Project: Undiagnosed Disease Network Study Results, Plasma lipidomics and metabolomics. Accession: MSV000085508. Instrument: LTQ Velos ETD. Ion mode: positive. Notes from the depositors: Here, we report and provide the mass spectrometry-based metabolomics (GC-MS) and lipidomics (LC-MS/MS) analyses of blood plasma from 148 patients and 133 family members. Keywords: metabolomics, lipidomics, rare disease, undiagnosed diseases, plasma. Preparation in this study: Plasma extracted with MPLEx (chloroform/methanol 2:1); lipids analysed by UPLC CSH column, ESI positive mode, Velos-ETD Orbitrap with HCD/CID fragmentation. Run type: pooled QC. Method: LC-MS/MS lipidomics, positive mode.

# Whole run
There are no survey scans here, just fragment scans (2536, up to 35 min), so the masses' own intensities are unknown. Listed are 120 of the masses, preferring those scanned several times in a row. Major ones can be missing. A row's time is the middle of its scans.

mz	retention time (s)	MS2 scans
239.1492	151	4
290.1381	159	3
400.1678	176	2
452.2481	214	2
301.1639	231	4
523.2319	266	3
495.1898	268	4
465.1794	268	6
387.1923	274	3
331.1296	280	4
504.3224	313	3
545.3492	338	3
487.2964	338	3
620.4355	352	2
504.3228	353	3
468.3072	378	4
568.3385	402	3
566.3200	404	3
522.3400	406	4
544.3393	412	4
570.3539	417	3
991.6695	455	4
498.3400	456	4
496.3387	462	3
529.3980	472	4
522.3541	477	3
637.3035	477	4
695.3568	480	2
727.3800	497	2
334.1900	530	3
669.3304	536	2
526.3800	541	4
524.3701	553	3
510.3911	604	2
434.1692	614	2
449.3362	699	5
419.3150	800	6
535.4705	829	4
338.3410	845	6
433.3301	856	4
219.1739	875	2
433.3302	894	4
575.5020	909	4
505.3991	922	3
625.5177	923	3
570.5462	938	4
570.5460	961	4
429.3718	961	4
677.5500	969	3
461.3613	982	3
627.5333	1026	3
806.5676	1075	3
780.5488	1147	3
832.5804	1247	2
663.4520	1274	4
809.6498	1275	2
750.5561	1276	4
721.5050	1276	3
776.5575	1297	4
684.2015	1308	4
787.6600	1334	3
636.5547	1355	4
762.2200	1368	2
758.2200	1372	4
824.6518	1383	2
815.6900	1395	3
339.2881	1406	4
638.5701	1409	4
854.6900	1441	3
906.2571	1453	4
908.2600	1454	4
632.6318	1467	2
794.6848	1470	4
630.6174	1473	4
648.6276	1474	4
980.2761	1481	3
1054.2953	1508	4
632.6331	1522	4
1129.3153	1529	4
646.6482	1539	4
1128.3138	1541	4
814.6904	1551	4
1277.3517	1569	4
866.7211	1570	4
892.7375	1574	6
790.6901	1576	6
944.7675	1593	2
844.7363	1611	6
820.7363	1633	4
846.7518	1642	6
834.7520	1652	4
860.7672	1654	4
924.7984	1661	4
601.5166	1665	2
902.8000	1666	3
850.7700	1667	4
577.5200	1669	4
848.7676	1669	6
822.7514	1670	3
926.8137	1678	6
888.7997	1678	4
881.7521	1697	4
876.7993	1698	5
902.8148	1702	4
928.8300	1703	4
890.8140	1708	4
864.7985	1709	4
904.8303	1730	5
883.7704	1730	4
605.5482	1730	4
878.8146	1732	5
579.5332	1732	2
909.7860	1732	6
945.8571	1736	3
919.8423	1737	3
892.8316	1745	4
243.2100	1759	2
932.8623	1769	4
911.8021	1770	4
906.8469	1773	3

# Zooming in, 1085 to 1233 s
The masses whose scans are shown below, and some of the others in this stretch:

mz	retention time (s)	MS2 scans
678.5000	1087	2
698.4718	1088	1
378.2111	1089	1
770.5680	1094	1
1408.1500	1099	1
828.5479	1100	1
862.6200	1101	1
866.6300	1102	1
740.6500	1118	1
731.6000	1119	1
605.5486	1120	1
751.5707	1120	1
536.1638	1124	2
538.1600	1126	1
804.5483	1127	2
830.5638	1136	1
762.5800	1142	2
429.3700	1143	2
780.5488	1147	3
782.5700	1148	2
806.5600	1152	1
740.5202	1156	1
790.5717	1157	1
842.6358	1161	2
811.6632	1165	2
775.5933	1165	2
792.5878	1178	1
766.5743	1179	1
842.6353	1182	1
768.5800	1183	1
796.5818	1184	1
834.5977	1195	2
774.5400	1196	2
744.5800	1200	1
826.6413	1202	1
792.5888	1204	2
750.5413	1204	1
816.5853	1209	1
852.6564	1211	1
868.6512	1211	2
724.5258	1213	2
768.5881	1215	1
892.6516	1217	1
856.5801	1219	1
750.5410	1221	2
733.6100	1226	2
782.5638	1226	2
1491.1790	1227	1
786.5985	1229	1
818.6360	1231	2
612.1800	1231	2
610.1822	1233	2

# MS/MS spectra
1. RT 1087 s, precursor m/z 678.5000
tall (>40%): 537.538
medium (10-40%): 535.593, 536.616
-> Likely inorganic or metal-containing ion.

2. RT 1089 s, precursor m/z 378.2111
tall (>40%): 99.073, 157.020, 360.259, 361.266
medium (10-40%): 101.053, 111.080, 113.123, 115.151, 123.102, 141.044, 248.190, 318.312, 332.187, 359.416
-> Small ions: 111.080 C7H11O+.

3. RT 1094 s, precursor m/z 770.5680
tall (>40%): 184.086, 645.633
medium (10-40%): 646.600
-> Best ion formula, uncertain: C43H81NO8P+.

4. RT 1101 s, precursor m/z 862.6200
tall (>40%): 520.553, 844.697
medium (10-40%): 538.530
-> Best ion formula, uncertain: C46H88NO13+. A better scan would help confirm this. Much of the strong signal is not assigned to this ion.

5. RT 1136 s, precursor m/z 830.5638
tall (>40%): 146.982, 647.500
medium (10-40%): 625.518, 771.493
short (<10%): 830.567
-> C46H82NNaO8P+; most likely C46H82NO8P as [M+Na]+. No structure assigned. Likely class: Glycerophospholipids.
Peaks: 830.567 C46H82NNaO8P+ precursor; 771.493 C43H73NaO8P+ (loss of C3H9N); 146.982 C2H5NaO4P+

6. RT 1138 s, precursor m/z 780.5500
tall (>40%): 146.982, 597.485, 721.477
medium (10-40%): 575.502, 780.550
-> C42H80NNaO8P+; most likely C42H80NO8P as [M+Na]+. No structure assigned.
Peaks: 780.550 C42H80NNaO8P+ precursor; 721.477 C39H71NaO8P+ (loss of C3H9N); 146.982 C2H5NaO4P+

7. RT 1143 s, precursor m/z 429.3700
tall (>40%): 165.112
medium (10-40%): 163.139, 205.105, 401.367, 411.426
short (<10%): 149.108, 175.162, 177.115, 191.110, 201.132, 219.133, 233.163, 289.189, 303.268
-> Best ion formula, uncertain: C29H49O2+. A better scan would help confirm this. Much of the strong signal is not assigned to this ion.

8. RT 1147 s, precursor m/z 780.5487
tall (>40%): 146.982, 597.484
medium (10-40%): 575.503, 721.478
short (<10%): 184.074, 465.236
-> C42H80NNaO8P+; most likely C42H80NO8P as [M+Na]+. No structure assigned.
Peaks: 721.478 C39H71NaO8P+ (loss of C3H9N); 465.236 C23H39NaO6P+; 146.982 C2H5NaO4P+

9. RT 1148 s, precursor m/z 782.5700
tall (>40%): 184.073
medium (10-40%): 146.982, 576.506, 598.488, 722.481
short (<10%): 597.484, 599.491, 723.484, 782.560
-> Best ion formula, uncertain: C42H82NNaO8P+.
Peaks: 782.560 C42H82NNaO8P+ precursor; 146.982 C2H5NaO4P+

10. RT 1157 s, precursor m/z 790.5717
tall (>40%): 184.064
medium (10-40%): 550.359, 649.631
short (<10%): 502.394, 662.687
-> Best ion formula, uncertain: C46H81NO7P+.

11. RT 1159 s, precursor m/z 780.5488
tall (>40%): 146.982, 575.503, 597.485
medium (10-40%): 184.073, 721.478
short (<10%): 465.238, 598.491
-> C42H80NNaO8P+; most likely C42H80NO8P as [M+Na]+. No structure assigned. Likely class: Glycerophospholipids.
Peaks: 721.478 C39H71NaO8P+ (loss of C3H9N); 575.503 C37H67O4+; 465.238 C23H39NaO6P+; 146.982 C2H5NaO4P+

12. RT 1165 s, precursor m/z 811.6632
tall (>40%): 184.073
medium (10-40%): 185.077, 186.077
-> Tentatively the lipid SM 42:3;O2 (C47H91N2O6P, [M+H]+).
Peaks: 184.073 C5H15NO4P+

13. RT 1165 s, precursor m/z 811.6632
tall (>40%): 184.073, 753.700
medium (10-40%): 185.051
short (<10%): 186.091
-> Tentatively the lipid SM 42:3;O2 (C47H91N2O6P, [M+H]+). A better scan would help confirm this.
Peaks: 186.091 C12H12NO+; 184.073 C5H15NO4P+

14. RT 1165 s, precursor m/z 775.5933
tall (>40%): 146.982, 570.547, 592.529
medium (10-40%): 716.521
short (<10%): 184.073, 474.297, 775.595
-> Best ion formula, uncertain: C42H84N2O8P+. A better scan would help confirm this.
Peaks: 775.595 C42H84N2O8P+ precursor; 716.521 C39H75NO8P+ (loss of C3H9N); 592.529 C37H70NO4+; 474.297 C24H45NO6P+; 184.073 C5H15NO4P+

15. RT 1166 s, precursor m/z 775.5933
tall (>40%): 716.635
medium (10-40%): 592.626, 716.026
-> Best ion formula, uncertain: C42H84N2O8P+. A better scan would help confirm this. Much of the strong signal is not assigned to this ion.

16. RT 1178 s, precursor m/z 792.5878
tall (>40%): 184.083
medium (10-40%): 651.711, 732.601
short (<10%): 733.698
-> Best ion formula, uncertain: C46H83NO7P+.

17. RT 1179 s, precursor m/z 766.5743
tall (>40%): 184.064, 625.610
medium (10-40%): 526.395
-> Best ion formula, uncertain: C44H81NO7P+. A better scan would help confirm this.

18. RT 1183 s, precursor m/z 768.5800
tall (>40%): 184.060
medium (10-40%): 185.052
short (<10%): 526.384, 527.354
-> Best ion formula, uncertain: C44H81NO7P+. What was isolated is the M+2 isotope of that ion.

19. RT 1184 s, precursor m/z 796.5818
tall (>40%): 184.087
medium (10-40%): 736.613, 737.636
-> Best ion formula, uncertain: C45H83NO8P+. A better scan would help confirm this.

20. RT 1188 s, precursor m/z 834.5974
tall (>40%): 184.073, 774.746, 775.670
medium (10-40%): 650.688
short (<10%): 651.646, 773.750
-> phosphatidylcholine; PC 40:6; C48H84NO8P; [M+H]+.
Peaks: 184.073 C5H15NO4P+

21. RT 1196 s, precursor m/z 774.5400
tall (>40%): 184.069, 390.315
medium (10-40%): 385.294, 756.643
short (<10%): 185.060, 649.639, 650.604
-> Best ion formula, uncertain: C45H77NO7P+.
Peaks: 390.315 C28H40N+; 185.060 C12H9O2+

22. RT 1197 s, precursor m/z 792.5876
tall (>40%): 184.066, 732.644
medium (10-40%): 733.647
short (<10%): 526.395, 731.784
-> Best ion formula, uncertain: C46H83NO7P+.

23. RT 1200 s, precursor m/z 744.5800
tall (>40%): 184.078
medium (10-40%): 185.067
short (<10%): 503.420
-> Best ion formula, uncertain: C42H81NO7P+. What was isolated is the M+2 isotope of that ion.

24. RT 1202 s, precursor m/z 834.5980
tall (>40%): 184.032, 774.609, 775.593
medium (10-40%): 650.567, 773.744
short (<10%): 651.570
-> Ion formula C48H85NO8P+; adduct and structure open. A better scan would help confirm this.

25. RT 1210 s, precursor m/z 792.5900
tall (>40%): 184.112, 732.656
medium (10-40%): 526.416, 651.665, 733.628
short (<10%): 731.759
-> Best ion formula, uncertain: C46H83NO7P+. A better scan would help confirm this.

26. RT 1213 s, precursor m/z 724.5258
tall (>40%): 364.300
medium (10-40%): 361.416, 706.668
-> Best ion formula, uncertain: C41H75NO7P+.
Peaks: 364.300 C26H38N+

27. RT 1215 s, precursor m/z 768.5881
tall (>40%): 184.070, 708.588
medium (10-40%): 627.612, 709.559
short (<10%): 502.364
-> Best ion formula, uncertain: C44H83NO7P+.

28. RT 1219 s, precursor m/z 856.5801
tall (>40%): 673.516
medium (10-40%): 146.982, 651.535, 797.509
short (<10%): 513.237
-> Tentatively the lipid PC 40:6 (C48H84NO8P, [M+Na]+).
Peaks: 797.509 C45H75NaO8P+ (loss of C3H9N); 651.535 C43H71O4+; 513.237 C27H39NaO6P+; 146.982 C2H5NaO4P+

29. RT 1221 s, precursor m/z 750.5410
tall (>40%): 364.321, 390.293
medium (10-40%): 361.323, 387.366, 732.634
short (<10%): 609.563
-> Ion formula C43H77NO7P+; adduct and structure open. A better scan would help confirm this.
Peaks: 364.321 C23H42NO2+

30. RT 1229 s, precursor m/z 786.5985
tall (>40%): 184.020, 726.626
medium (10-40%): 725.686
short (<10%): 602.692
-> Best ion formula, uncertain: C44H85NO8P+.

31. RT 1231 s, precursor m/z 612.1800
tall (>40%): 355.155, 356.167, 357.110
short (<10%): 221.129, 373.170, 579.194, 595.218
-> Likely siloxane background ion. A better scan would help confirm this.

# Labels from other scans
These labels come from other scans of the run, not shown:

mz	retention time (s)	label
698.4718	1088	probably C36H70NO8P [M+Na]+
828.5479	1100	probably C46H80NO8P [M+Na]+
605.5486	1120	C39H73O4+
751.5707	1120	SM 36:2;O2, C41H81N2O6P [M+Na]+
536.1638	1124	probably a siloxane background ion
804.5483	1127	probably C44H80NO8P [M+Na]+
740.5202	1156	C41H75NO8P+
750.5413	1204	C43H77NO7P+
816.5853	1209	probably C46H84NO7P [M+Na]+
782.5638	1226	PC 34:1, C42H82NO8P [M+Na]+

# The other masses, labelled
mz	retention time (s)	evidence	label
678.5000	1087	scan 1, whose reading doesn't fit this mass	unknown
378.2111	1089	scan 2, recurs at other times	unknown (perhaps background, or a peak's tail)
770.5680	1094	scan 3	tentatively C43H81NO8P+
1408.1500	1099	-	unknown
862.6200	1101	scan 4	tentatively C46H88NO13+ (the spectrum may be mixed)
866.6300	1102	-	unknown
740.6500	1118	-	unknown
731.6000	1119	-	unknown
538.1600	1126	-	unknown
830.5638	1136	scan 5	probably C46H82NO8P [M+Na]+
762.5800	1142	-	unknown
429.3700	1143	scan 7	tentatively C29H49O2+ (the spectrum may be mixed)
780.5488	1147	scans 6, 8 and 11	probably C42H80NO8P [M+Na]+
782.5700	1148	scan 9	tentatively C42H82NNaO8P+
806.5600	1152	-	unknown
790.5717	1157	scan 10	tentatively C46H81NO7P+
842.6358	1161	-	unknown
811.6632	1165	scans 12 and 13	tentatively SM 42:3;O2, C47H91N2O6P [M+H]+
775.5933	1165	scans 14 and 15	tentatively C42H84N2O8P+
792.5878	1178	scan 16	tentatively C46H83NO7P+
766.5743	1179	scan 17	tentatively C44H81NO7P+
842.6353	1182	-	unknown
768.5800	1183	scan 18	perhaps an isotope peak of C44H81NO7P+
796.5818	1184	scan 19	tentatively C45H83NO8P+
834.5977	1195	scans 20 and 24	PC 40:6, C48H84NO8P [M+H]+
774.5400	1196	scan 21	tentatively C45H77NO7P+
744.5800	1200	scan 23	perhaps an isotope peak of C42H81NO7P+
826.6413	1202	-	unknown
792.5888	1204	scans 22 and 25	tentatively C46H83NO7P+
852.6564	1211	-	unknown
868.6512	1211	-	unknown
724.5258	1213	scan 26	tentatively C41H75NO7P+
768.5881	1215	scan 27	tentatively C44H83NO7P+
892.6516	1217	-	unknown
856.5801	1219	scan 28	tentatively PC 40:6, C48H84NO8P [M+Na]+
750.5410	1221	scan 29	probably C43H77NO7P+
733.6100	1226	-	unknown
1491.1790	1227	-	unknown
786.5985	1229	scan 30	tentatively C44H85NO8P+
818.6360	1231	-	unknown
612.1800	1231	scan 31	probably a siloxane background ion
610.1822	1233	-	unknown